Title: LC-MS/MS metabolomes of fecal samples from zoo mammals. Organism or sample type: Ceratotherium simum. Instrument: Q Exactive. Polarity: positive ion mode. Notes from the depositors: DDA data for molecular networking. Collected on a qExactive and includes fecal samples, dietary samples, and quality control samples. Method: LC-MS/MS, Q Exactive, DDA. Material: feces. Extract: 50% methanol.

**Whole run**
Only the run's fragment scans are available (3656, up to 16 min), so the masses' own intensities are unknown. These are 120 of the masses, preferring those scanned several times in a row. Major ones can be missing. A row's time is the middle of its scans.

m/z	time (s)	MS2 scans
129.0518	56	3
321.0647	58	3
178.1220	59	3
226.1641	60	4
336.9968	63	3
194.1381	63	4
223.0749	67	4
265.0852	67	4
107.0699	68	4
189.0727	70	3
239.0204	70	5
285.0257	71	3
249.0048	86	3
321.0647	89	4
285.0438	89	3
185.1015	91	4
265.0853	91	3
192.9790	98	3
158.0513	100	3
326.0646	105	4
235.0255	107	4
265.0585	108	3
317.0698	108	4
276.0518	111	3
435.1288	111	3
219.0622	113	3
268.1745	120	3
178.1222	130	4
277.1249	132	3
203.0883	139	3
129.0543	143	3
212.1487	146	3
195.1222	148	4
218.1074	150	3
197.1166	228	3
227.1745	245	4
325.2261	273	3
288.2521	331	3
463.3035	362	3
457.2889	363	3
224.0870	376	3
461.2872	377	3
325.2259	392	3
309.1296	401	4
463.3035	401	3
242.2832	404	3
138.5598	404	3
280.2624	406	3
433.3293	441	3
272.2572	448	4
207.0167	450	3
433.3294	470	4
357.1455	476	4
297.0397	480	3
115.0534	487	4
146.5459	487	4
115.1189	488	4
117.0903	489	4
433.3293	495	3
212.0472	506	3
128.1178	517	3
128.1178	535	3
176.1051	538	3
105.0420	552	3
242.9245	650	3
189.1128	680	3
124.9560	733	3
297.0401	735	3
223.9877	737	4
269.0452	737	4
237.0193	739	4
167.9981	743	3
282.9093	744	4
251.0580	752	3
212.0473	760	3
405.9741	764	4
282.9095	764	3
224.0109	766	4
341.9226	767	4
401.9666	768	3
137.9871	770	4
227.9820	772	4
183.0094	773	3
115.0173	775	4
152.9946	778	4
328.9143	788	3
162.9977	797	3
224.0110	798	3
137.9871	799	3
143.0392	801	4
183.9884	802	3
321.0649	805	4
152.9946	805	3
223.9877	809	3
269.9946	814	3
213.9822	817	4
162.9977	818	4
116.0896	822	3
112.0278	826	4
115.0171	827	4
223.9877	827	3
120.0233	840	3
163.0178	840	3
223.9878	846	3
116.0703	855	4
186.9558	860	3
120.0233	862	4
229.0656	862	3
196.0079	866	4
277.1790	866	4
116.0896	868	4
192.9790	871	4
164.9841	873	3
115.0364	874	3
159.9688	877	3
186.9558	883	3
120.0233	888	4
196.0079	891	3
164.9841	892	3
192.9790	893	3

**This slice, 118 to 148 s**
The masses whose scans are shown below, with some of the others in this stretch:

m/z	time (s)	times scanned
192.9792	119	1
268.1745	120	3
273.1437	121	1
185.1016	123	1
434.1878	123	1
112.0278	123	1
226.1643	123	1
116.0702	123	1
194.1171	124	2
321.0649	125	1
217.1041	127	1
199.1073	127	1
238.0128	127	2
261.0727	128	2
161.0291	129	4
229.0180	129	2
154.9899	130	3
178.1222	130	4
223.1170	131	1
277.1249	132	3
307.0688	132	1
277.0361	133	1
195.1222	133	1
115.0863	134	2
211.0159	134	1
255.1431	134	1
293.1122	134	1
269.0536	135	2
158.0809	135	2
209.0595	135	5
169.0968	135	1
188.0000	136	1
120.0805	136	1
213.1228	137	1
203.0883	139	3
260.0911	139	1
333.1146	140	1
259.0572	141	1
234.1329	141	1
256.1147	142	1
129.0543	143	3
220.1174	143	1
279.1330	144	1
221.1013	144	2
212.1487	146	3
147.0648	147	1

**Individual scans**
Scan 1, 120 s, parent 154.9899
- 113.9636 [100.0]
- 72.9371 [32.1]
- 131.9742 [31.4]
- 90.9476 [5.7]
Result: Reads as inorganic or metal-containing ion. (p = 0.80)

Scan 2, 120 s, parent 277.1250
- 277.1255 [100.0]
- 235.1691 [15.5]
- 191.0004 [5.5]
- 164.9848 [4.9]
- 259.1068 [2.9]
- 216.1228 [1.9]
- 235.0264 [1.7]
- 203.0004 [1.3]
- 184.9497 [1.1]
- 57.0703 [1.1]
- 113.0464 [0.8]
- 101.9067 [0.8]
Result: The ion is C10H22NaO7+. This ion alone may not settle the call.

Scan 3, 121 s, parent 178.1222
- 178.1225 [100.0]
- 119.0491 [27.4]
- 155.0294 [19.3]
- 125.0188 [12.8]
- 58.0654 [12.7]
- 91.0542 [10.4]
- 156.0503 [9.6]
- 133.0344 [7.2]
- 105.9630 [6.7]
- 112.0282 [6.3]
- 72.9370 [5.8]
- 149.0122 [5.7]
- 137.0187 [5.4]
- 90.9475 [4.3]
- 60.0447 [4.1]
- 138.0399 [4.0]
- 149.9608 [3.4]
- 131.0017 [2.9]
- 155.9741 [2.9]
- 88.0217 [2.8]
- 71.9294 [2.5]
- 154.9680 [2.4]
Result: Best ion formula, uncertain: C11H16NO+.

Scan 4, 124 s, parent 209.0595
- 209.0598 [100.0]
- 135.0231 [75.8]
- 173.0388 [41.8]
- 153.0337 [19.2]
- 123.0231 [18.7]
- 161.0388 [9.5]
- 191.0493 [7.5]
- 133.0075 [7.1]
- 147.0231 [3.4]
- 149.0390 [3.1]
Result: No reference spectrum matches. Tentative formulas, best first: C14H9O2+, score 0.87. Neutral losses: 2 H2O to 173.0388.

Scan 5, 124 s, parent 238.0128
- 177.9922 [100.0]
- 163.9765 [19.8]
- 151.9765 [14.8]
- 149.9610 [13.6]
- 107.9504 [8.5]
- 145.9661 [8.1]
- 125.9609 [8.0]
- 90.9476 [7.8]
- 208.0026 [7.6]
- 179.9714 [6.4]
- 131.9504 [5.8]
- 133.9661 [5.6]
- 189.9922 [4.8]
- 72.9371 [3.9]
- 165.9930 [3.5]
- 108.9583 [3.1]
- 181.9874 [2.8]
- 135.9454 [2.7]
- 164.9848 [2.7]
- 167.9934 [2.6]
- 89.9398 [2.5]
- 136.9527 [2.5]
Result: Reads as inorganic or metal-containing ion. (p = 0.80)

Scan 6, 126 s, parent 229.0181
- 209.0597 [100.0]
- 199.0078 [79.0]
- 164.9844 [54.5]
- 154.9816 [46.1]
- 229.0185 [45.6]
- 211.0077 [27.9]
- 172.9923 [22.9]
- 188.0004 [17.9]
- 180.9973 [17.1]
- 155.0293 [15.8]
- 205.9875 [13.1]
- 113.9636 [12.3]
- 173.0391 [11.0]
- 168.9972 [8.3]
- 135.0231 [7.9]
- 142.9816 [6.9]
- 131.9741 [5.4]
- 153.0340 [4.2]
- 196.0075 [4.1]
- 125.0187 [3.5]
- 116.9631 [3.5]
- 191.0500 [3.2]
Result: Reads as iron adduct ion (FeC5H17O4S+). This scan alone may not settle the call. (p = 0.87)

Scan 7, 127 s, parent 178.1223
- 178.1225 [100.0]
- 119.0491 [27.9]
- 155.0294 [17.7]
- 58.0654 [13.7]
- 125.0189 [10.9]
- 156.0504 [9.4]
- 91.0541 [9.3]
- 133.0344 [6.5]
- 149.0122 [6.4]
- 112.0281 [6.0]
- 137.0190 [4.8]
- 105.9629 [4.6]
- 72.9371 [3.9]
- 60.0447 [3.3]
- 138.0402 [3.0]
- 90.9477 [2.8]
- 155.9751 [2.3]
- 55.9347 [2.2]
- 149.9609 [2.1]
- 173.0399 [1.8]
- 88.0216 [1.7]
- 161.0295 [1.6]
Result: Best ion formula, uncertain: C11H16NO+.

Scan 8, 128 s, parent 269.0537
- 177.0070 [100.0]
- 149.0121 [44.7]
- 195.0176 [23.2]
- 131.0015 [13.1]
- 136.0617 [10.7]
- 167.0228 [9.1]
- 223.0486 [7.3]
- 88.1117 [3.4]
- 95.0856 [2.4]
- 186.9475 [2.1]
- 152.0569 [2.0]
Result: Reads as metal adduct ion. (p = 0.77)

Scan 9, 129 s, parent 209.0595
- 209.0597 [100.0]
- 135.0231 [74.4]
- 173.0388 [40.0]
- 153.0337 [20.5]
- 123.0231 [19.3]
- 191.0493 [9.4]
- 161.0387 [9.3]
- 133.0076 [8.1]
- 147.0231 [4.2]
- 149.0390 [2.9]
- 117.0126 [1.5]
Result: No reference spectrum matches. Tentative formulas, best first: C14H9O2+, score 0.87. Neutral losses: H2O to 191.0493, 2 H2O to 173.0388.

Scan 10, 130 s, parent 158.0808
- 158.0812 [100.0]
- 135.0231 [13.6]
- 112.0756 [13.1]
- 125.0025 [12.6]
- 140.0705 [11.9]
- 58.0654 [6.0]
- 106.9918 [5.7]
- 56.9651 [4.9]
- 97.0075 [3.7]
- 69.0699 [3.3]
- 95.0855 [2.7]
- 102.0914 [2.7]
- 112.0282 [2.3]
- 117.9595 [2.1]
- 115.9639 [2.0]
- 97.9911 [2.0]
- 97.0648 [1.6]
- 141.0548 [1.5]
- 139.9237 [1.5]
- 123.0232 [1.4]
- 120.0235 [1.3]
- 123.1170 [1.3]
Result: The ion is C7H12NO3+. This scan alone may not settle the call.

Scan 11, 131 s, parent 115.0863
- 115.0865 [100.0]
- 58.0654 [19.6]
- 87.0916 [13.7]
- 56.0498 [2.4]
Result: Tentatively 1,3-Dimethyl-2-imidazolidinone, CN1CCN(C)C1=O (C5H10N2O, [M+H]+). (p = 0.68).
Peak assignments:
  115.0865 C5H11N2O+ (precursor)
  87.0916 C4H11N2+ loss of CO
  58.0654 C3H8N+ loss of C2H3NO
  56.0498 C3H6N+ loss of C2H5NO
Structure candidates for C5H10N2O [M+H]+, most likely first:
  1,3-Dimethyl-2-imidazolidinone, CN1CCN(C)C1=O 0.68
  1-methylpiperazin-2-one, CN1CCNCC1=O 0.07
  none of these 0.25

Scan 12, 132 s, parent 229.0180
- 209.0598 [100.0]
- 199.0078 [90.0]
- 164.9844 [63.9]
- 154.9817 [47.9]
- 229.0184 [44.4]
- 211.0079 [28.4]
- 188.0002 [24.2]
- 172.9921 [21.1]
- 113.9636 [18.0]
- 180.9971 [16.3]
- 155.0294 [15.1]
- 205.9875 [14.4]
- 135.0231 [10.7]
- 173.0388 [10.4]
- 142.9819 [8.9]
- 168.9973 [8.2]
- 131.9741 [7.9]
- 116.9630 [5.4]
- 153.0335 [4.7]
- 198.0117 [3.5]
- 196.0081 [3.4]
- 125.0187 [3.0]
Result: Reads as iron adduct ion (FeC5H17O4S+). This scan alone may not settle the call. (p = 0.87)

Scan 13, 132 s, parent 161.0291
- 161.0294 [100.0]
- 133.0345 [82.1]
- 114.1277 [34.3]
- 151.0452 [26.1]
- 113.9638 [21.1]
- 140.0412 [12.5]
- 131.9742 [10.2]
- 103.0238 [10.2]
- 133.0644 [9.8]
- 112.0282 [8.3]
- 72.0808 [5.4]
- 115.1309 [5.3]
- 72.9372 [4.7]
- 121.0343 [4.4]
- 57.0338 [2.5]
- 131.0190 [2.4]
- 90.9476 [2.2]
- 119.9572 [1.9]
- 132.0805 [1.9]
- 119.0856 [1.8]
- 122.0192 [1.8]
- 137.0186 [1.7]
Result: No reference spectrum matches. Formula: undetermined. Neutral losses: CO to 133.0345.

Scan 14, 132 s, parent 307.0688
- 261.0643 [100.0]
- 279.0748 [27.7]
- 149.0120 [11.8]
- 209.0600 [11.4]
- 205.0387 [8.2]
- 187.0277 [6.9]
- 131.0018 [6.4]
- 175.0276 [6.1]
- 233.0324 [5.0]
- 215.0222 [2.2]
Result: Reads as metal adduct ion. (p = 0.82)

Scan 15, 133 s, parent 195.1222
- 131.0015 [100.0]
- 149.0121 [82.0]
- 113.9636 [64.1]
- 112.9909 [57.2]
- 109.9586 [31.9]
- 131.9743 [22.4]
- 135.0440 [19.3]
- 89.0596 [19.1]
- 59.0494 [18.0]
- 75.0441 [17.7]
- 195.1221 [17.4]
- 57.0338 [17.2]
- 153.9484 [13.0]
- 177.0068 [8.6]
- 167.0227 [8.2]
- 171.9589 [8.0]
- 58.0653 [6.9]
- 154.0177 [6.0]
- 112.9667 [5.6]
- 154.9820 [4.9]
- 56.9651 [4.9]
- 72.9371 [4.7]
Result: Best ion formula, uncertain: C8H19O5+. Some main peaks are unassigned, so the spectrum may be mixed.

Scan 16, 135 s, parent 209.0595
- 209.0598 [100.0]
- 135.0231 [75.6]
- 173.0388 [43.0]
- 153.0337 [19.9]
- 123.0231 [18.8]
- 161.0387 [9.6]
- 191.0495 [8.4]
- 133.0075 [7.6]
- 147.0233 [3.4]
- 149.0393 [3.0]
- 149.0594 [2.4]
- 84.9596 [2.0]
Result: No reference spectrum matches. Tentative formulas, best first: C14H9O2+, score 0.84. Neutral losses: H2O to 191.0495, 2 H2O to 173.0388.

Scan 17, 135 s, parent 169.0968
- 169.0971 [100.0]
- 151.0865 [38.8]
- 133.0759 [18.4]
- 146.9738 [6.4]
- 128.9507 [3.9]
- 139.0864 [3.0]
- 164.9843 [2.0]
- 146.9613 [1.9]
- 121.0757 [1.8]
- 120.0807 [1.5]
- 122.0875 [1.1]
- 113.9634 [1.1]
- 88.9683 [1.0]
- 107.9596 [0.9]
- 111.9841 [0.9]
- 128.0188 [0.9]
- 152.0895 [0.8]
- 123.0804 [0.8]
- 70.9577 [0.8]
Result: Ion C8H13N2O2+, likely [M+H]+ of C8H12N2O2; structure open. (p = 0.79).
Peak assignments:
  169.0971 C8H13N2O2+ (precursor)
  151.0865 C8H11N2O+ loss of H2O
  139.0864 C7H11N2O+ loss of CH2O
  133.0759 C8H9N2+ loss of 2 H2O
  121.0757 C7H9N2+ loss of CH4O2
Structure candidates for C8H12N2O2 [M+H]+, most likely first:
  2-[5-(2-hydroxyethyl)pyrazin-2-yl]ethanol, OCCc1cnc(CCO)cn1 0.23
  2-[3-(2-hydroxyethyl)pyrazin-2-yl]ethanol, OCCc1nccnc1CCO 0.19
  none of these 0.58

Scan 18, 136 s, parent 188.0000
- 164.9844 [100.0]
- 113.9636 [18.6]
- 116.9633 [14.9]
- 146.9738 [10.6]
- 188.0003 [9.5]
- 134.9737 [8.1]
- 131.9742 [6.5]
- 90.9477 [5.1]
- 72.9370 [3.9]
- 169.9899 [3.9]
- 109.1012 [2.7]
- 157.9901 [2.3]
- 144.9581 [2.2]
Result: Reads as inorganic or metal-containing ion. (p = 0.80)

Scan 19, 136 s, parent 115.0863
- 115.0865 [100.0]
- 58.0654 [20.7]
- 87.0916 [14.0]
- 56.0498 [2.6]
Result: Tentatively 1,3-Dimethyl-2-imidazolidinone, CN1CCN(C)C1=O (C5H10N2O, [M+H]+). (p = 0.68).
Peak assignments:
  115.0865 C5H11N2O+ (precursor)
  87.0916 C4H11N2+ loss of CO
  58.0654 C3H8N+ loss of C2H3NO
  56.0498 C3H6N+ loss of C2H5NO
Structure candidates for C5H10N2O [M+H]+, most likely first:
  1,3-Dimethyl-2-imidazolidinone, CN1CCN(C)C1=O 0.68
  1-methylpiperazin-2-one, CN1CCNCC1=O 0.07
  none of these 0.25

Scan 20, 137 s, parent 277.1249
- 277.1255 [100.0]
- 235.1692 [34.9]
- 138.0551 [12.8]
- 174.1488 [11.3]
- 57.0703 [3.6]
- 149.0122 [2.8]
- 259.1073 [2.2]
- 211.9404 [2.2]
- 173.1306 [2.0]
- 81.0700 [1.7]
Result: The ion is C10H22NaO7+. This ion alone may not settle the call.

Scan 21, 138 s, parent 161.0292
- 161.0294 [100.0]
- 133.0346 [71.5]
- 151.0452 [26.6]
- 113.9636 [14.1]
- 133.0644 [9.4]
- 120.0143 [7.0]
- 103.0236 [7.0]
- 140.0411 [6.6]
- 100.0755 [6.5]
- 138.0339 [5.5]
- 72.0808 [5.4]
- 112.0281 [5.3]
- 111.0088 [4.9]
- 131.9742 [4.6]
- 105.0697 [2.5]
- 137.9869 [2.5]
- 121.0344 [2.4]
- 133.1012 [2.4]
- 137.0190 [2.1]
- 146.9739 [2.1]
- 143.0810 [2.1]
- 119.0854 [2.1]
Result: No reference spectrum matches. Formula: undetermined. Neutral losses: CO to 133.0346.

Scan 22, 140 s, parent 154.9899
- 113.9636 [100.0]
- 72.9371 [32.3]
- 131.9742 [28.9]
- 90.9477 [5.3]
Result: Reads as inorganic or metal-containing ion. (p = 0.80)

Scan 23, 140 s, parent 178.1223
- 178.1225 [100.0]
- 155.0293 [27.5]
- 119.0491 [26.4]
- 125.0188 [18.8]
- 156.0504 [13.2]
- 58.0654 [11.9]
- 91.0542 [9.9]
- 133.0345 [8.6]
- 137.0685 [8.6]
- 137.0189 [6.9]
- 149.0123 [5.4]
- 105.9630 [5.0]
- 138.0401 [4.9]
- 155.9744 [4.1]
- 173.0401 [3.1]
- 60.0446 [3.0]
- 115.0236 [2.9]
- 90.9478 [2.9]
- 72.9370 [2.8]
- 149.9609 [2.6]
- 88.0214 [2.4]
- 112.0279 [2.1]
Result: Best ion formula, uncertain: C11H16NO+.

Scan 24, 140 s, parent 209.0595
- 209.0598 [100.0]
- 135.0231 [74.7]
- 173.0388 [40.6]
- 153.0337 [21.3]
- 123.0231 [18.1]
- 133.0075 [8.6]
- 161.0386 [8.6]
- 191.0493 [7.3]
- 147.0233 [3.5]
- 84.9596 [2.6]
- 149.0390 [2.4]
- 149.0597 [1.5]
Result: Reads as calcium adduct ion (CaC8H13N2O2+). This scan alone may not settle the call. (p = 0.81)

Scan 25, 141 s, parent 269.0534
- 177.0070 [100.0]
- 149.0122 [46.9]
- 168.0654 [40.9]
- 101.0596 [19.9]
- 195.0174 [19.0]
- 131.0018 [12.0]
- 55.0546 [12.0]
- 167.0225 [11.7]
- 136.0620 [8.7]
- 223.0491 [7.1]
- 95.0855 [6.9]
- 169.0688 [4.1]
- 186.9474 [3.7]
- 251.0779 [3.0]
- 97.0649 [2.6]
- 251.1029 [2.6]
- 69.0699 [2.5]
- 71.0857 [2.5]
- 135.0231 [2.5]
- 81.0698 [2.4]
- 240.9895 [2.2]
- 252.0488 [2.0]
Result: Reads as metal adduct ion. This scan alone may not settle the call. (p = 0.75)

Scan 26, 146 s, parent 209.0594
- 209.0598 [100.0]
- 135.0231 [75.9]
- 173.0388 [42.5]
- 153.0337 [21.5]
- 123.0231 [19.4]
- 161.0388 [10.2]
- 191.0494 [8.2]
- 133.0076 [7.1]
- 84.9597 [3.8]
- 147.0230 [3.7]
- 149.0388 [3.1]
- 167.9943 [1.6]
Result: Best ion formula, uncertain: C14H9O2+. This scan alone may not settle the call. (p = 0.69)

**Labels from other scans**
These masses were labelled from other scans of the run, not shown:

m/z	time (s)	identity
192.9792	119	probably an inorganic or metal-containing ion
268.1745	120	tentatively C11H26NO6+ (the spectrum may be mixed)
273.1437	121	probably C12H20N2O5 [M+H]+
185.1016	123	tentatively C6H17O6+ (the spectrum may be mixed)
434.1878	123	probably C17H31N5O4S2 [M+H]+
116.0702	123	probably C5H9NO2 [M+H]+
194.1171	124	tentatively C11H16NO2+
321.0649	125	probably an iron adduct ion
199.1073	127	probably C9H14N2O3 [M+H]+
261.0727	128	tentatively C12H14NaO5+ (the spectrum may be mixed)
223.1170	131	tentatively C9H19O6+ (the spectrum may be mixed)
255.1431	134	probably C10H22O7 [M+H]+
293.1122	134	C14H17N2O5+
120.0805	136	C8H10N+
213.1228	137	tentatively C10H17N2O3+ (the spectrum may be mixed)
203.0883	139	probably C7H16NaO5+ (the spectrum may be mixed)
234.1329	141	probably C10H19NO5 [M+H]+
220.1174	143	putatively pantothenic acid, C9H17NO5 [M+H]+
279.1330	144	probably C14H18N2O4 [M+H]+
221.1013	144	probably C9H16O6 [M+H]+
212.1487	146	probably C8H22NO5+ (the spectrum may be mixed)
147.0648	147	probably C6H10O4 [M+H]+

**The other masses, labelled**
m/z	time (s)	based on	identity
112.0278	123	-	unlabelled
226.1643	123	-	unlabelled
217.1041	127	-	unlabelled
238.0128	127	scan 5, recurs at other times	probably an inorganic or metal-containing ion (perhaps background, or a peak's tail)
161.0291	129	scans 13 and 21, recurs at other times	unlabelled (perhaps background, or a peak's tail)
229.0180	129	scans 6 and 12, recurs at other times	probably an iron adduct ion (perhaps background, or a peak's tail)
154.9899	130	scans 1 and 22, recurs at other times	probably an inorganic or metal-containing ion (perhaps background, or a peak's tail)
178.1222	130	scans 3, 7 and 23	tentatively C11H16NO+
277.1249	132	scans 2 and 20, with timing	probably [M+Na]+ of the molecule that gives 255.1431 (C10H22O7)
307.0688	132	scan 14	probably a metal adduct ion
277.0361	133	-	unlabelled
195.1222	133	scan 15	tentatively C8H19O5+ (the spectrum may be mixed)
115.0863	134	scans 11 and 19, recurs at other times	tentatively 1,3-Dimethyl-2-imidazolidinone, C5H10N2O [M+H]+ (perhaps background, or a peak's tail)
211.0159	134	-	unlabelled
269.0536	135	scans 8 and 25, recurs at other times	probably a metal adduct ion (perhaps background, or a peak's tail)
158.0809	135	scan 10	probably C7H12NO3+
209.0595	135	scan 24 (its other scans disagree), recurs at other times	probably a calcium adduct ion (perhaps background, or a peak's tail)
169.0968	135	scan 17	probably C8H12N2O2 [M+H]+
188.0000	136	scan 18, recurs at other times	probably an inorganic or metal-containing ion (perhaps background, or a peak's tail)
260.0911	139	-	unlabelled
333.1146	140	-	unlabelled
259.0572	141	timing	probably [M+K]+ of the molecule that gives 221.1013 (C9H16O6)
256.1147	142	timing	probably [M+Na]+ of the molecule that gives 234.1329 (C10H19NO5)
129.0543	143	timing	probably [M+H-H2O]+ of the molecule that gives 147.0648 (C6H10O4)

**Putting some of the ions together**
- At 134 s, 2 masses probably come from one molecule, C10H22O7: 255.1431 [M+H]+ and 277.1249 [M+Na]+.
- At 141 s, 2 masses probably come from one molecule, C10H19NO5: 234.1329 [M+H]+ and 256.1147 [M+Na]+.
- At 144 s, 2 masses probably come from one molecule, C9H16O6: 221.1013 [M+H]+ and 259.0572 [M+K]+.
- At 147 s, 2 masses probably come from one molecule, C6H10O4: 147.0648 [M+H]+ and 129.0543 [M+H-H2O]+.